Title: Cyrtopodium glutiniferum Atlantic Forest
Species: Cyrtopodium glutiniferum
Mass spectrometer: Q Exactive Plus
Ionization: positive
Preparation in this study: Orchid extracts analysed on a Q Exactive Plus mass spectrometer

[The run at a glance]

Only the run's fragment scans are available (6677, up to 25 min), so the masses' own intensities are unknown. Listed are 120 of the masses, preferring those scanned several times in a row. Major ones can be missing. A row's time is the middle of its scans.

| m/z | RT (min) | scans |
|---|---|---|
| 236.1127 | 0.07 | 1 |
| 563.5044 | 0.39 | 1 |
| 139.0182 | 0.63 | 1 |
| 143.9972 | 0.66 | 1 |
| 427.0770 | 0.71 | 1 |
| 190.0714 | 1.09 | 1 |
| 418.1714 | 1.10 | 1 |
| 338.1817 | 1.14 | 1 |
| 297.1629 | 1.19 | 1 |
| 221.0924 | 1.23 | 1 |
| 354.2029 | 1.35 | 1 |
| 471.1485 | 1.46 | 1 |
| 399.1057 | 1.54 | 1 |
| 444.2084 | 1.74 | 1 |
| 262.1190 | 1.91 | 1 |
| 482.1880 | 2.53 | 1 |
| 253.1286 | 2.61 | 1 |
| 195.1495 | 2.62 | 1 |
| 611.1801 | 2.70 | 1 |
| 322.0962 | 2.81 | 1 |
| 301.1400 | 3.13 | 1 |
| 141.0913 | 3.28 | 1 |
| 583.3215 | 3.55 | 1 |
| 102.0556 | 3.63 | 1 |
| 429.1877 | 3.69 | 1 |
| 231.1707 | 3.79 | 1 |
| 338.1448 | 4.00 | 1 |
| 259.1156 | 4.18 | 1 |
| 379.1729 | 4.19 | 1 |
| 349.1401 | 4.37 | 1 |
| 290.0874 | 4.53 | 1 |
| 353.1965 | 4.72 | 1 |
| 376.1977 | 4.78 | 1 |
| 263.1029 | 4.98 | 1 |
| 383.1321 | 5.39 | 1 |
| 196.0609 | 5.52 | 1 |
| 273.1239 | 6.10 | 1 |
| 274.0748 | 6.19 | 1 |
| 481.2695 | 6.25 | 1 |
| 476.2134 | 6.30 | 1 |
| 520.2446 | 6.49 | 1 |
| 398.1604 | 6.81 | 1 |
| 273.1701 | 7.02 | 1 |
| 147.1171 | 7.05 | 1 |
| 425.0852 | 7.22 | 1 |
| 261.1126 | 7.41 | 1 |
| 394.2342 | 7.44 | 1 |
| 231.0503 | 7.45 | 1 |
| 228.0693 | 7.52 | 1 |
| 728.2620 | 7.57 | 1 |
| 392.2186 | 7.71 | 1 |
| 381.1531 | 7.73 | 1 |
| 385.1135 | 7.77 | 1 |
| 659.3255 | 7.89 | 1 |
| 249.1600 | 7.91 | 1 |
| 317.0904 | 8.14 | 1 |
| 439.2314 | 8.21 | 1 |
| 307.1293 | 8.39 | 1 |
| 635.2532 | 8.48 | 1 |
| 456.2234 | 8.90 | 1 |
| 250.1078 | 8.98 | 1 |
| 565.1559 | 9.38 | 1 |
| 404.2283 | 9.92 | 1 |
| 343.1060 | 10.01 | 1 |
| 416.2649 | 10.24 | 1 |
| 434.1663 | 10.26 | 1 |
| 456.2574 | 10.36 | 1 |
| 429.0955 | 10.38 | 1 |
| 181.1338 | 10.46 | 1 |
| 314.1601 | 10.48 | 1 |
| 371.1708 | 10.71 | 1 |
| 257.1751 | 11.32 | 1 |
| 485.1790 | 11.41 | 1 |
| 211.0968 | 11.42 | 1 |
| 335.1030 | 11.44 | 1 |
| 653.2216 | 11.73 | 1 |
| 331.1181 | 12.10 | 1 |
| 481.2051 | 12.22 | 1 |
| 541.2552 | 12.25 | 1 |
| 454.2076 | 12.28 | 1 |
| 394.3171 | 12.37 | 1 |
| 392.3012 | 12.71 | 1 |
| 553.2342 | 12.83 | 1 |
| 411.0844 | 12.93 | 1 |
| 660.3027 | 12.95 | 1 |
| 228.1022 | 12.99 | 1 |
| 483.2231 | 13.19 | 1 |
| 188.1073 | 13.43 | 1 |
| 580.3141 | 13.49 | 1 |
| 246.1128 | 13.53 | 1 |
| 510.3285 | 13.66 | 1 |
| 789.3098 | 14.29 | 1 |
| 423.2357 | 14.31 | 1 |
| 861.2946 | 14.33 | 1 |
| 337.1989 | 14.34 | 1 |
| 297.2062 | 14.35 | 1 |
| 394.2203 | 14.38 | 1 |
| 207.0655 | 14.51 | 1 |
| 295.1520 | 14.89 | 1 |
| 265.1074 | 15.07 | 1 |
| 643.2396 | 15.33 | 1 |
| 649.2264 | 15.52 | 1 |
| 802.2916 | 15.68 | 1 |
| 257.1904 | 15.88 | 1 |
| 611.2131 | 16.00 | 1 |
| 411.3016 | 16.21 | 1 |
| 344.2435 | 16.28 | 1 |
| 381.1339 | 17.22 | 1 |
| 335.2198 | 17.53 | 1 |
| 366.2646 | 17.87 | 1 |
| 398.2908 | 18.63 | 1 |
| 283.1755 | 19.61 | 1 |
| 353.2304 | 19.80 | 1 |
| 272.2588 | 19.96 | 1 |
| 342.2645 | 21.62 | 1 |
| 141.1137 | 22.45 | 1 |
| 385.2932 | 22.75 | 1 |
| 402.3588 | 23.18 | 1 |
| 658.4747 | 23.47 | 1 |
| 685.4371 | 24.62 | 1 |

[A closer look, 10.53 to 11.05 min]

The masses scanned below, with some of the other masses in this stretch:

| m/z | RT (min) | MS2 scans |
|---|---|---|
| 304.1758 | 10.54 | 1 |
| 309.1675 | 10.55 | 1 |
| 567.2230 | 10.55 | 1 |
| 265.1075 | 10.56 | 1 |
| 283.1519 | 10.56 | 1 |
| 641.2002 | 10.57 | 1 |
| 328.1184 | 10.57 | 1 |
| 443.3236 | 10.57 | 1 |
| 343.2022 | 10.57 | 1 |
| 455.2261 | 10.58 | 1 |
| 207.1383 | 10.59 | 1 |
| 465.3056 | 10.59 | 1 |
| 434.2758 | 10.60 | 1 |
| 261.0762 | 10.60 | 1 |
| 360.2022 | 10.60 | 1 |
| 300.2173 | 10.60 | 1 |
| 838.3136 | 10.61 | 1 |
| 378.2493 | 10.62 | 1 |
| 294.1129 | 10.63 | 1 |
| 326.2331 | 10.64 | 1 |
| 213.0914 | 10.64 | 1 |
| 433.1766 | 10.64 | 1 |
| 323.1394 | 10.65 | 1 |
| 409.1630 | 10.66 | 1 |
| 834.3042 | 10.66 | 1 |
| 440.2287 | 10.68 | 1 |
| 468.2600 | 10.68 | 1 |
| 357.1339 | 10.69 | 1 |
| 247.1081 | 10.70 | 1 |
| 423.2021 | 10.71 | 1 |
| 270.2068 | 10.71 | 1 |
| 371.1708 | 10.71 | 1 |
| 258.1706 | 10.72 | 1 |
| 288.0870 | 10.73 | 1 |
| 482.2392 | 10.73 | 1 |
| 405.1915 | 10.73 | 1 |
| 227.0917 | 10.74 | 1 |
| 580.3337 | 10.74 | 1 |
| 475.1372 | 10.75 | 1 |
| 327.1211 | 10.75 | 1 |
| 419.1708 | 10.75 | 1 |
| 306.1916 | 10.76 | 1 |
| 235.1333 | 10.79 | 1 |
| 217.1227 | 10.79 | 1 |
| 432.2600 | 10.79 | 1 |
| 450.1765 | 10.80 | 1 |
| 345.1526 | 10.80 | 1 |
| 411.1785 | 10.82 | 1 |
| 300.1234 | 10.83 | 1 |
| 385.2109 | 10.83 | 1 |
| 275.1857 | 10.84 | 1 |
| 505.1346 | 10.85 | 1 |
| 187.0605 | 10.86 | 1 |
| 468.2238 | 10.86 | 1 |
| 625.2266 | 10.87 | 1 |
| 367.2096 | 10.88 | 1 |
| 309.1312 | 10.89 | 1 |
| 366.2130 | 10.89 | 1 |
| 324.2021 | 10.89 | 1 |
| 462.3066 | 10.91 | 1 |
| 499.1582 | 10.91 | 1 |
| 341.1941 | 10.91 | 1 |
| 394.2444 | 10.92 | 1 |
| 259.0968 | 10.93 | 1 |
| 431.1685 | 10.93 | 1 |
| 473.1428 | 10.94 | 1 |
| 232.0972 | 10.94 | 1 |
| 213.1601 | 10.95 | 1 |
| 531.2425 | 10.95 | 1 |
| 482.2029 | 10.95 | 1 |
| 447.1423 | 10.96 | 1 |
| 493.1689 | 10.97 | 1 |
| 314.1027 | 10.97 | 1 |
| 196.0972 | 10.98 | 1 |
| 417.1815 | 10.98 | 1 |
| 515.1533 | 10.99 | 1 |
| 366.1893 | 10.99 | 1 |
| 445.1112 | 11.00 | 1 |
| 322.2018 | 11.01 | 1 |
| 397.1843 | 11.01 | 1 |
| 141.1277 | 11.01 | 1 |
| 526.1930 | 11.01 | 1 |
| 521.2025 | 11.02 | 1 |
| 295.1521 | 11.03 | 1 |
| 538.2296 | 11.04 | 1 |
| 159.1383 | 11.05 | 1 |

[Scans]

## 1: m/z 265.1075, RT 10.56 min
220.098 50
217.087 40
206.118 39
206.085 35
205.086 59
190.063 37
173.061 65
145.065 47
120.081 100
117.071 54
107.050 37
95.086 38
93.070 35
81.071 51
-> Precursor loses C2H4O2 to 205.086. Small ions: 120.081 C8H10N+, 117.071 C9H9+, 107.050 C7H7O+, 95.086 C7H11+, 93.070 C7H9+, 81.071 C6H9+. No formula scored well. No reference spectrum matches.

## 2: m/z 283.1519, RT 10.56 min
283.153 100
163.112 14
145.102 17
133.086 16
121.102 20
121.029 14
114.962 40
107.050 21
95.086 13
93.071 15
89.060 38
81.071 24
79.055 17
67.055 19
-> Best ion formula, uncertain: C13H24NaO5+.
Fragment ions:
67.055: C5H7+
79.055: C6H7+
81.071: C6H9+
89.060: C4H9O2+
93.071: C7H9+
95.086: C7H11+
107.050: C7H7O+
121.029: C7H5O2+
121.102: C9H13+
133.086: C6H13O3+
145.102: C11H13+
163.112: C11H15O+
283.153: precursor

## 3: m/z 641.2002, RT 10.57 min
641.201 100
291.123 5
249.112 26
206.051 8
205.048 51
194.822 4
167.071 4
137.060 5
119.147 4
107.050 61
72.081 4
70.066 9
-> Small ions: 167.071 C9H11O3+, 107.050 C7H7O+, 72.081 C4H10N+, 70.066 C4H8N+. No formula scored well. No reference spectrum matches.

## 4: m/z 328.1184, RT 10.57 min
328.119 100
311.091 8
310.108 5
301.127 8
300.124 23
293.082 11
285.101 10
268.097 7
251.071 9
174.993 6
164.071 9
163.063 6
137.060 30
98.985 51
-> Best ion formula, uncertain: C18H18NO5+.
Fragment ions:
137.060: C8H9O2+
163.063: C9H9NO2+•
164.071: C9H10NO2+
251.071: C16H11O3+ (C2H7NO2 lost)
285.101: C16H15NO4+•
293.082: C18H13O4+ (H2O + NH3 lost)
300.124: C17H18NO4+ (CO lost)
310.108: C18H16NO4+ (H2O lost)
328.119: precursor

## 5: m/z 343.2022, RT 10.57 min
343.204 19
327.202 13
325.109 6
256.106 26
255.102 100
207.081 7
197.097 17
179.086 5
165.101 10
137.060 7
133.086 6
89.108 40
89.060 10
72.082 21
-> C20H27N2O3+; most likely C20H26N2O3 as [M+H]+. No structure assigned.
Fragment ions:
72.082: C4H10N+
89.108: C4H13N2+
137.060: C8H9O2+
179.086: C14H11+
197.097: C14H13O+
255.102: C16H15O3+ (C4H12N2 lost)
343.204: precursor

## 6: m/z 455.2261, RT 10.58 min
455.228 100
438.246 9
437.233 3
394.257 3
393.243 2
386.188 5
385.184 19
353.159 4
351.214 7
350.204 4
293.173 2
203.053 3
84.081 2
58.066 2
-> Precursor loses C6H10O5 to 293.173. Small ions: 84.081 C5H10N+, 58.066 C3H8N+. No formula scored well. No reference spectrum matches.

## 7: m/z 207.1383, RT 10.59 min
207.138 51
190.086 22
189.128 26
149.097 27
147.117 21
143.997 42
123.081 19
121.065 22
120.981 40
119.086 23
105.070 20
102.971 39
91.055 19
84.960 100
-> Ion formula C13H19O2+; adduct and structure open.
Fragment ions:
91.055: C7H7+
105.070: C8H9+
119.086: C9H11+ (C4H8O2 lost)
121.065: C8H9O+ (C5H10O lost)
123.081: C8H11O+ (C5H8O lost)
147.117: C11H15+ (C2H4O2 lost)
149.097: C10H13O+ (C3H6O lost)
189.128: C13H17O+ (H2O lost)
207.138: precursor

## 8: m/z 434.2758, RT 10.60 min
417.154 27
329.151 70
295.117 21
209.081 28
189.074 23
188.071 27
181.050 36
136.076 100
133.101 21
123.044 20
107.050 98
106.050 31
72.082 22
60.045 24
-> C21H40NO8+; most likely C21H39NO8 as [M+H]+. No structure assigned. This scan alone may not settle the call.
Fragment ions:
60.045: C2H6NO+
72.082: C4H10N+
106.050: C3H8NO3+
107.050: C7H7O+
123.044: C7H7O2+
133.101: C10H13+
136.076: C8H10NO+
181.050: C9H9O4+
188.071: C11H10NO2+
209.081: C11H13O4+

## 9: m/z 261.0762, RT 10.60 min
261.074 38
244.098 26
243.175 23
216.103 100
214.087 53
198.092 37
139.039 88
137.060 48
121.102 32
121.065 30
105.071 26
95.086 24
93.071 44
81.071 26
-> Best ion formula, uncertain: C14H13O5+. This ion alone may not settle the call.

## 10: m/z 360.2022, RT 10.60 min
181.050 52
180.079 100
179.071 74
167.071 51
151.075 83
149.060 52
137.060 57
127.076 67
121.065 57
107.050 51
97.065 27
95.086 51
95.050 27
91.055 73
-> C17H30NO7+; most likely C17H26O7 as [M+NH4]+. No structure assigned.
Fragment ions:
91.055: C7H7+
95.050: C6H7O+
95.086: C7H11+
97.065: C6H9O+
107.050: C7H7O+
121.065: C8H9O+
127.076: C7H11O2+
137.060: C8H9O2+
149.060: C9H9O2+
151.075: C9H11O2+
167.071: C9H11O3+
179.071: C10H11O3+
180.079: C10H12O3+•
181.050: C9H9O4+

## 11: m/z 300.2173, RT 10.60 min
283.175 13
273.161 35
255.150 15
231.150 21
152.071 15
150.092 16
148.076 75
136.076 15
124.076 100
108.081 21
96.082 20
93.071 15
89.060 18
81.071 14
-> Best ion formula, uncertain: C16H30NO4+.
Fragment ions:
81.071: C6H9+
93.071: C7H9+
96.082: C6H10N+
108.081: C7H10N+
124.076: C7H10NO+
136.076: C8H10NO+
148.076: C9H10NO+
150.092: C9H12NO+
152.071: C8H10NO2+

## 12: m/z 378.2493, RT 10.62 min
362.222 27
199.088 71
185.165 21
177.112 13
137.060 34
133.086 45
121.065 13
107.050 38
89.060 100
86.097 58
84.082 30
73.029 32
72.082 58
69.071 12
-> Small ions: 133.086 C6H13O3+, 121.065 C8H9O+, 107.050 C7H7O+, 89.060 C4H9O2+, 86.097 C5H12N+, 84.082 C5H10N+, 73.029 C3H5O2+, 72.082 C4H10N+, 69.071 C5H9+. No formula scored well. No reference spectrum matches.

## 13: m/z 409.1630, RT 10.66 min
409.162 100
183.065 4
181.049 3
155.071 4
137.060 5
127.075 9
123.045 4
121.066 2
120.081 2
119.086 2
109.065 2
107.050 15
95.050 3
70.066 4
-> Small ions: 155.071 C8H11O3+, 123.045 C7H7O2+, 121.066 C8H9O+, 120.081 C8H10N+, 119.086 C9H11+, 109.065 C7H9O+, 107.050 C7H7O+, 95.050 C6H7O+, 70.066 C4H8N+. No formula scored well. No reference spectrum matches.

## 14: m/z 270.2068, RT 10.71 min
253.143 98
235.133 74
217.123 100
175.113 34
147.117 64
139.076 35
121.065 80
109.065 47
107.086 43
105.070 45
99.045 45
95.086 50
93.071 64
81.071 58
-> Best ion formula, uncertain: C15H28NO3+.
Fragment ions:
81.071: C6H9+
93.071: C7H9+
95.086: C7H11+
99.045: C5H7O2+
105.070: C8H9+
107.086: C8H11+
109.065: C7H9O+
121.065: C8H9O+
139.076: C8H11O2+
147.117: C11H15+
175.113: C12H15O+

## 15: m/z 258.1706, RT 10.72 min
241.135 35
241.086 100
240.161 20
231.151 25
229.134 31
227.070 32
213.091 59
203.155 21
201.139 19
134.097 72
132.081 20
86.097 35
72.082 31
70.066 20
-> Best ion formula, uncertain: C13H24NO4+. The call may need more than this one scan.

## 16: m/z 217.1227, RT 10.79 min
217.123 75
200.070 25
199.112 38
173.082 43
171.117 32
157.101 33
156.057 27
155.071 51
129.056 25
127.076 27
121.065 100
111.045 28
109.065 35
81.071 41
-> Precursor loses H2O to 199.112, CH2O2 to 171.117, C2H4O2 to 157.101. Small ions: 171.117 C13H15+, 121.065 C8H9O+, 111.045 C6H7O2+, 109.065 C7H9O+, 81.071 C6H9+. No formula scored well. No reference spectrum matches.

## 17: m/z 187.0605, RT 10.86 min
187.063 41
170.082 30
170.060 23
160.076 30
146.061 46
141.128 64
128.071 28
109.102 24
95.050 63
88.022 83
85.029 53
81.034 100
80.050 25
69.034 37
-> Ion formula C8H11O5+; adduct and structure open.

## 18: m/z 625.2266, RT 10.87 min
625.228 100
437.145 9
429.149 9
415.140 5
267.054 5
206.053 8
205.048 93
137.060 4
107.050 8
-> Best ion formula, uncertain: C31H38NaO12+.
Fragment ions:
107.050: C7H7O+
137.060: C8H9O2+
205.048: C9H10NaO4+
437.145: C19H26NaO10+
625.228: precursor

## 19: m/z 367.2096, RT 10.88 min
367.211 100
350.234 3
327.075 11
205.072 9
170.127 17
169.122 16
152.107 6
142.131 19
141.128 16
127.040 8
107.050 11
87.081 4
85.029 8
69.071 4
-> C18H32NaO6+; most likely C18H32O6 as [M+Na]+. No structure assigned. This ion alone may not settle the call.
Fragment ions:
69.071: C5H9+
85.029: C4H5O2+
87.081: C5H11O+
107.050: C7H7O+
127.040: C6H7O3+
141.128: C9H17O+
169.122: C10H17O2+
205.072: C8H13O6+
367.211: precursor

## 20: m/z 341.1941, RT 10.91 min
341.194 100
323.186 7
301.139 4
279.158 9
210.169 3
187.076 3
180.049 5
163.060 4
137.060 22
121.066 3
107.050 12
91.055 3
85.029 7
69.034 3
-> Small ions: 121.066 C8H9O+, 107.050 C7H7O+, 85.029 C4H5O2+, 69.034 C4H5O+. Formula candidates: C16H30NaO6+, score 0.19. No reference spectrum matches.

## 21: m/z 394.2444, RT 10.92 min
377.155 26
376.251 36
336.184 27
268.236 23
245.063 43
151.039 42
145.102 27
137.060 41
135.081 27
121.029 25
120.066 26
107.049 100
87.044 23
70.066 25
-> Small ions: 151.039 C8H7O3+, 145.102 C11H13+, 135.081 C9H11O+, 107.049 C7H7O+, 87.044 C4H7O2+, 70.066 C4H8N+. No formula scored well. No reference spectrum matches.

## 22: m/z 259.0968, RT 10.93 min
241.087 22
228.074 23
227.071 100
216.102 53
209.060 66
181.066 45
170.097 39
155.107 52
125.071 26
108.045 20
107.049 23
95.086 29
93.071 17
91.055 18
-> Ion formula C15H15O4+; adduct and structure open.
Ranked candidates for C15H14O4 [M+H]+:
11% COc1cc(C=Cc2ccc(O)c(O)c2)ccc1O
89% none of these
Fragment ions:
91.055: C7H7+
93.071: C7H9+
95.086: C7H11+
107.049: C7H7O+
181.066: C13H9O+ (C2H6O3 lost)
209.060: C14H9O2+
227.071: C14H11O3+ (CH4O lost)
241.087: C15H13O3+ (H2O lost)

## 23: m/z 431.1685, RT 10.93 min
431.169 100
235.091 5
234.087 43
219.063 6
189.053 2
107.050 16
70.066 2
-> [M+Na]+ of C21H28O8; a weak lead is COc1cc(C(O)C(CO)Oc2c(OC)cc(CCCO)cc2OC)ccc1O or something close to it.
Ranked candidates for C21H28O8 [M+Na]+:
40% COc1cc(C(O)C(CO)Oc2c(OC)cc(CCCO)cc2OC)ccc1O
60% none of these
Fragment ions:
107.050: C7H7O+
189.053: C9H10NaO3+
219.063: C10H12NaO4+
234.087: C11H15NaO4+•
431.169: precursor

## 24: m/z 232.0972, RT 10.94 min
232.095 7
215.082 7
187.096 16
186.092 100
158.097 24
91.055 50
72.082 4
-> C13H14NO3+; most likely C13H13NO3 as [M+H]+. No structure assigned.
Fragment ions:
91.055: C7H7+
158.097: C11H12N+ (C2H2O3 lost)
186.092: C12H12NO+ (CH2O2 lost)
232.095: precursor

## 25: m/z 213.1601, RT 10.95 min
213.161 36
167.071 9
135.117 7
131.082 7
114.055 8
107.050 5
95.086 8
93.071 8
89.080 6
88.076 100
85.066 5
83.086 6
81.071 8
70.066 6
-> C11H21N2O2+; most likely C11H20N2O2 as [M+H]+. No structure assigned.
Ranked candidates for C11H20N2O2 [M+H]+:
15% N-cyclohexylmorpholine-4-carboxamide, O=C(NC1CCCCC1)N1CCOCC1
85% none of these
Fragment ions:
70.066: C4H8N+
81.071: C6H9+
83.086: C6H11+
85.066: C5H9O+
88.076: C4H10NO+
93.071: C7H9+
95.086: C7H11+
107.050: C7H7O+
114.055: C5H8NO2+ (C6H13N lost)
131.082: C5H11N2O2+ (C6H10 lost)
135.117: C10H15+ (CH6N2O2 lost)
213.161: precursor

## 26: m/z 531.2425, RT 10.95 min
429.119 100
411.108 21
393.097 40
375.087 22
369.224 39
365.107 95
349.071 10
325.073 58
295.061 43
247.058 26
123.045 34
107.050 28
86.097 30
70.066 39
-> Small ions: 123.045 C7H7O2+, 107.050 C7H7O+, 86.097 C5H12N+, 70.066 C4H8N+. No formula scored well. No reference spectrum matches.

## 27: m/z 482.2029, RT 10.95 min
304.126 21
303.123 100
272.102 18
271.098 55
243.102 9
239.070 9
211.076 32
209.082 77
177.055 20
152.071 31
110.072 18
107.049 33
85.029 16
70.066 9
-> Ion formula C23H32NO10+; adduct and structure open.
Fragment ions:
85.029: C4H5O2+
107.049: C7H7O+
152.071: C8H10NO2+
177.055: C10H9O3+
209.082: C11H13O4+
211.076: C14H11O2+
243.102: C15H15O3+
271.098: C16H15O4+
303.123: C17H19O5+

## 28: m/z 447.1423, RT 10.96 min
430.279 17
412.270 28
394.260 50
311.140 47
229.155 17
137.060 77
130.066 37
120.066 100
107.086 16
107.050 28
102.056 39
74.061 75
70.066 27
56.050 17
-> Appears at about the same time as scan 23, and together they fit one molecule, C21H28O8, as [M+Na]+ there and [M+K]+ here. From this scan alone: Small ions: 130.066 C9H8N+, 120.066 C4H10NO3+, 107.086 C8H11+, 107.050 C7H7O+, 102.056 C4H8NO2+, 74.061 C3H8NO+, 70.066 C4H8N+, 56.050 C3H6N+. No formula scored well. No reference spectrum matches.

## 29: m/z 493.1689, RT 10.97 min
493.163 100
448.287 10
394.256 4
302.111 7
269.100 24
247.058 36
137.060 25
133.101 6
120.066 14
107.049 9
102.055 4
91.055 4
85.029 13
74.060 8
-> Small ions: 120.066 C4H10NO3+, 102.055 C4H8NO2+, 91.055 C7H7+, 85.029 C4H5O2+, 74.060 C3H8NO+. No formula scored well. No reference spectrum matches.

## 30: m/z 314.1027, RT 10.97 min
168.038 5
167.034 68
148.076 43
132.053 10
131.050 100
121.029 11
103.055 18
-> C17H16NO5+; most likely C17H15NO5 as [M+H]+. No structure assigned.
Fragment ions:
103.055: C8H7+
121.029: C7H5O2+
131.050: C9H7O+
148.076: C9H10NO+
167.034: C8H7O4+

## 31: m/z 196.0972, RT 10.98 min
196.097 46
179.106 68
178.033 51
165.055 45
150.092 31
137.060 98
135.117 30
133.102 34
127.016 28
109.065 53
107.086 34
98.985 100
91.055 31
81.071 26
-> Ion formula C10H14NO3+; adduct and structure open.
Fragment ions:
81.071: C6H9+
91.055: C7H7+
107.086: C8H11+ (C2H3NO3 lost)
109.065: C7H9O+ (C3H5NO2 lost)
137.060: C8H9O2+ (C2H5NO lost)
150.092: C9H12NO+ (CH2O2 lost)
165.055: C9H9O3+ (CH5N lost)
196.097: precursor

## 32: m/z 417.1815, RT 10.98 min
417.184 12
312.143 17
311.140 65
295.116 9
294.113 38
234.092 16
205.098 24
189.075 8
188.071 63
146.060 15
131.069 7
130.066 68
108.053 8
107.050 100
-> C25H25N2O4+; most likely C25H24N2O4 as [M+H]+. No structure assigned.
Fragment ions:
107.050: C7H7O+
130.066: C9H8N+
146.060: C9H8NO+
188.071: C11H10NO2+
205.098: C11H13N2O2+
234.092: C16H12NO+
294.113: C18H16NO3+
311.140: C18H19N2O3+
417.184: precursor

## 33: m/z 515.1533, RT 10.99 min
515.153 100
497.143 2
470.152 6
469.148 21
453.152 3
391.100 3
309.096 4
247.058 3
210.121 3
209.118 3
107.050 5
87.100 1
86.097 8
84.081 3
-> Small ions: 107.050 C7H7O+, 86.097 C5H12N+, 84.081 C5H10N+. No formula scored well. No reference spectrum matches.

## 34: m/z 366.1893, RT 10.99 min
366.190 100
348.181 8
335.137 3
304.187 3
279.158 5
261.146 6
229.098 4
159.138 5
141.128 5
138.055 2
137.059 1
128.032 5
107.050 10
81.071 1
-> C17H29NNaO6+; most likely C17H29NO6 as [M+Na]+. No structure assigned.
Fragment ions:
81.071: C6H9+
107.050: C7H7O+
128.032: C3H7NNaO3+
138.055: C7H8NO2+
141.128: C9H17O+
159.138: C9H19O2+
279.158: C14H24NaO4+ (C3H5NO2 lost)
348.181: C17H27NNaO5+ (H2O lost)
366.190: precursor

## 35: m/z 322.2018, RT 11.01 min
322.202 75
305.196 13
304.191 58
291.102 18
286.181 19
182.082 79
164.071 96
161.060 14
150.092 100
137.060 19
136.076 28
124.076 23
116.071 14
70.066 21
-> Ion formula C18H28NO4+; adduct and structure open.
Fragment ions:
70.066: C4H8N+
116.071: C5H10NO2+
124.076: C7H10NO+
136.076: C8H10NO+
137.060: C8H9O2+
150.092: C9H12NO+
161.060: C10H9O2+
164.071: C9H10NO2+
182.082: C9H12NO3+
322.202: precursor

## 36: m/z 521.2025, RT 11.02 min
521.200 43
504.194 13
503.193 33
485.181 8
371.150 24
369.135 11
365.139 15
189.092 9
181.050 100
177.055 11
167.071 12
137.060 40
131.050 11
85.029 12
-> C26H33O11+; most likely C26H32O11 as [M+H]+. No structure assigned.
Fragment ions:
85.029: C4H5O2+
131.050: C9H7O+
137.060: C8H9O2+
167.071: C9H11O3+
177.055: C10H9O3+
181.050: C9H9O4+
189.092: C12H13O2+
369.135: C21H21O6+
371.150: C21H23O6+
503.193: C26H31O10+ (H2O lost)
521.200: precursor

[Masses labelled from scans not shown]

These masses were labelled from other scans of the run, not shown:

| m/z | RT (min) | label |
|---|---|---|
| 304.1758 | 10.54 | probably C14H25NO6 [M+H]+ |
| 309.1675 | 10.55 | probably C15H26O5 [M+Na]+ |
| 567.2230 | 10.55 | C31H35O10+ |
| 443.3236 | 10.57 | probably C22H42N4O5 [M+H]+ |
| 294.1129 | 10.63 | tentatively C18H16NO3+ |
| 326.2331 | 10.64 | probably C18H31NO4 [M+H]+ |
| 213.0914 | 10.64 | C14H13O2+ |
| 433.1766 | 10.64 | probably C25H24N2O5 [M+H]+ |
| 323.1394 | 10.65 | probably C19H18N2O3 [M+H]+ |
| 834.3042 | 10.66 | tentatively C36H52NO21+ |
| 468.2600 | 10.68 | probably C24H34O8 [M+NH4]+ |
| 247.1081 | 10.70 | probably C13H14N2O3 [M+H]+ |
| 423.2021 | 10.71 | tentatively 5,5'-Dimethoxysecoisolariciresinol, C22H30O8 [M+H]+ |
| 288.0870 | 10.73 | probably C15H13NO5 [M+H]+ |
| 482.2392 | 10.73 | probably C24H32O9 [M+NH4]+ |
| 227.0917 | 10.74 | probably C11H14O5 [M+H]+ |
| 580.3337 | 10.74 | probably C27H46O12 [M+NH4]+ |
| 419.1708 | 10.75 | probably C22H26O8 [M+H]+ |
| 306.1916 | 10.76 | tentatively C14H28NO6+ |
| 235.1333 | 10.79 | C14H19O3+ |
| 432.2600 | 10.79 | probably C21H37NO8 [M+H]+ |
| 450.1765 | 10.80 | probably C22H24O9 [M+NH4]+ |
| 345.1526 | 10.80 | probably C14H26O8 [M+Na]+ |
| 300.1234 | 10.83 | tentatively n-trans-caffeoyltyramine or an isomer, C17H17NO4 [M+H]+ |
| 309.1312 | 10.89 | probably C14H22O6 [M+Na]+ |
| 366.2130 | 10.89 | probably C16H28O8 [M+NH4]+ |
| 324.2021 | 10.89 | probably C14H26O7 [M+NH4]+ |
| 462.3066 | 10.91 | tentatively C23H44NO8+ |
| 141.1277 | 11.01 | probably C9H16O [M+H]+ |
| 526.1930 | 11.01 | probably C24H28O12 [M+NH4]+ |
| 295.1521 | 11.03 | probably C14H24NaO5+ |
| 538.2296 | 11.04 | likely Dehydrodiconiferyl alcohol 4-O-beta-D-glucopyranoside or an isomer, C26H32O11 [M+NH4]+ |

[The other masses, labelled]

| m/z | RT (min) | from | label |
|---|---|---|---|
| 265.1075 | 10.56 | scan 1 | unknown |
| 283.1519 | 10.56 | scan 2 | tentatively C13H24NaO5+ |
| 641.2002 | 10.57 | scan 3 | unknown |
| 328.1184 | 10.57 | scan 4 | tentatively C18H18NO5+ |
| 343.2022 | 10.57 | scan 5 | probably C20H26N2O3 [M+H]+ |
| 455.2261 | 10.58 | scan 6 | unknown |
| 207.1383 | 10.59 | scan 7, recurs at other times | C13H19O2+ (perhaps background, or a peak's tail) |
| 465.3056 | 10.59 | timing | probably [M+Na]+ of the molecule that gives 443.3236 (C22H42N4O5) |
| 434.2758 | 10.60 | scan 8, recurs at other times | probably C21H39NO8 [M+H]+ (perhaps background, or a peak's tail) |
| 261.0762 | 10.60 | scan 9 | tentatively C14H13O5+ |
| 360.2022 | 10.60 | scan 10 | probably C17H26O7 [M+NH4]+ |
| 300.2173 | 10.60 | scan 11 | tentatively C16H30NO4+ |
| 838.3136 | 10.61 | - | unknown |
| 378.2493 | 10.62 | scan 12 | unknown |
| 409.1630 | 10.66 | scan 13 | unknown |
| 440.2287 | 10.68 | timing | probably [M+NH4]+ of the molecule that gives 423.2021 (tentatively 5,5'-Dimethoxysecoisolariciresinol) |
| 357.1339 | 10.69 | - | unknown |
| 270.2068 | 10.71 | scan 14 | tentatively C15H28NO3+ |
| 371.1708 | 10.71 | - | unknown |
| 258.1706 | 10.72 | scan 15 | tentatively C13H24NO4+ |
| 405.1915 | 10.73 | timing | probably [M+H-H2O]+ of the molecule that gives 423.2021 (tentatively 5,5'-Dimethoxysecoisolariciresinol) |
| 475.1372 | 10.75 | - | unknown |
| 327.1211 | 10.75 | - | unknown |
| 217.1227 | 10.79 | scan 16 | unknown |
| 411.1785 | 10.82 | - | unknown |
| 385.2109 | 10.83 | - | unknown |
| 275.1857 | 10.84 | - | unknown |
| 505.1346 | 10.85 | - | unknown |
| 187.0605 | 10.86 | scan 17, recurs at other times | probably C8H11O5+ (perhaps background, or a peak's tail) |
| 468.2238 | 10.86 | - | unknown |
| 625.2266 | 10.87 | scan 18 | tentatively C31H38NaO12+ |
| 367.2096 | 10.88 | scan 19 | probably C18H32O6 [M+Na]+ |
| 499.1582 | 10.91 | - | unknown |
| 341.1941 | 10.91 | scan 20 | unknown |
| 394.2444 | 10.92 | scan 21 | unknown |
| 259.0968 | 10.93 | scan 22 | C15H15O4+ |
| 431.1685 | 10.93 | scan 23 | tentatively COc1cc(C(O)C(CO)Oc2c(OC)cc(CCCO)cc2OC)ccc1O or an isomer, C21H28O8 [M+Na]+ |
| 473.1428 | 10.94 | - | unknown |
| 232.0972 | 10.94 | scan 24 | probably C13H13NO3 [M+H]+ |
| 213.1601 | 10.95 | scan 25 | probably C11H20N2O2 [M+H]+ |
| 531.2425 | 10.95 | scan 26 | unknown |
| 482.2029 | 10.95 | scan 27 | C23H32NO10+ |
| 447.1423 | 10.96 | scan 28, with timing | probably [M+K]+ of the molecule that gives 431.1685 (tentatively COc1cc(C(O)C(CO)Oc2c(OC)cc(CCCO)cc2OC)ccc1O or an isomer) |
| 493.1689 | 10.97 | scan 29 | unknown |
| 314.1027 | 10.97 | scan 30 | probably C17H15NO5 [M+H]+ |
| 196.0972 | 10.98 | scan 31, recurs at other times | C10H14NO3+ (perhaps background, or a peak's tail) |
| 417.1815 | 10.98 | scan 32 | probably C25H24N2O4 [M+H]+ |
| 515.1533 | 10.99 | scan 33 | unknown |
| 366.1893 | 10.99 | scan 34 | probably C17H29NO6 [M+Na]+ |
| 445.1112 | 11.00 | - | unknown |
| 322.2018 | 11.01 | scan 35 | C18H28NO4+ |
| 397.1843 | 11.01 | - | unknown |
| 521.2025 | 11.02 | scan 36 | probably C26H32O11 [M+H]+ |
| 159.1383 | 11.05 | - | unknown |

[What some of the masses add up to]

- At 10.57 min, 2 masses probably come from one molecule, C22H42N4O5: 443.3236 [M+H]+ and 465.3056 [M+Na]+.
- At 10.71 min, 3 masses probably come from one molecule, tentatively 5,5'-Dimethoxysecoisolariciresinol (C22H30O8): 423.2021 [M+H]+, 440.2287 [M+NH4]+ and 405.1915 [M+H-H2O]+.
- At 10.93 min, 2 masses probably come from one molecule, tentatively COc1cc(C(O)C(CO)Oc2c(OC)cc(CCCO)cc2OC)ccc1O or an isomer (C21H28O8): 431.1685 [M+Na]+ and 447.1423 [M+K]+.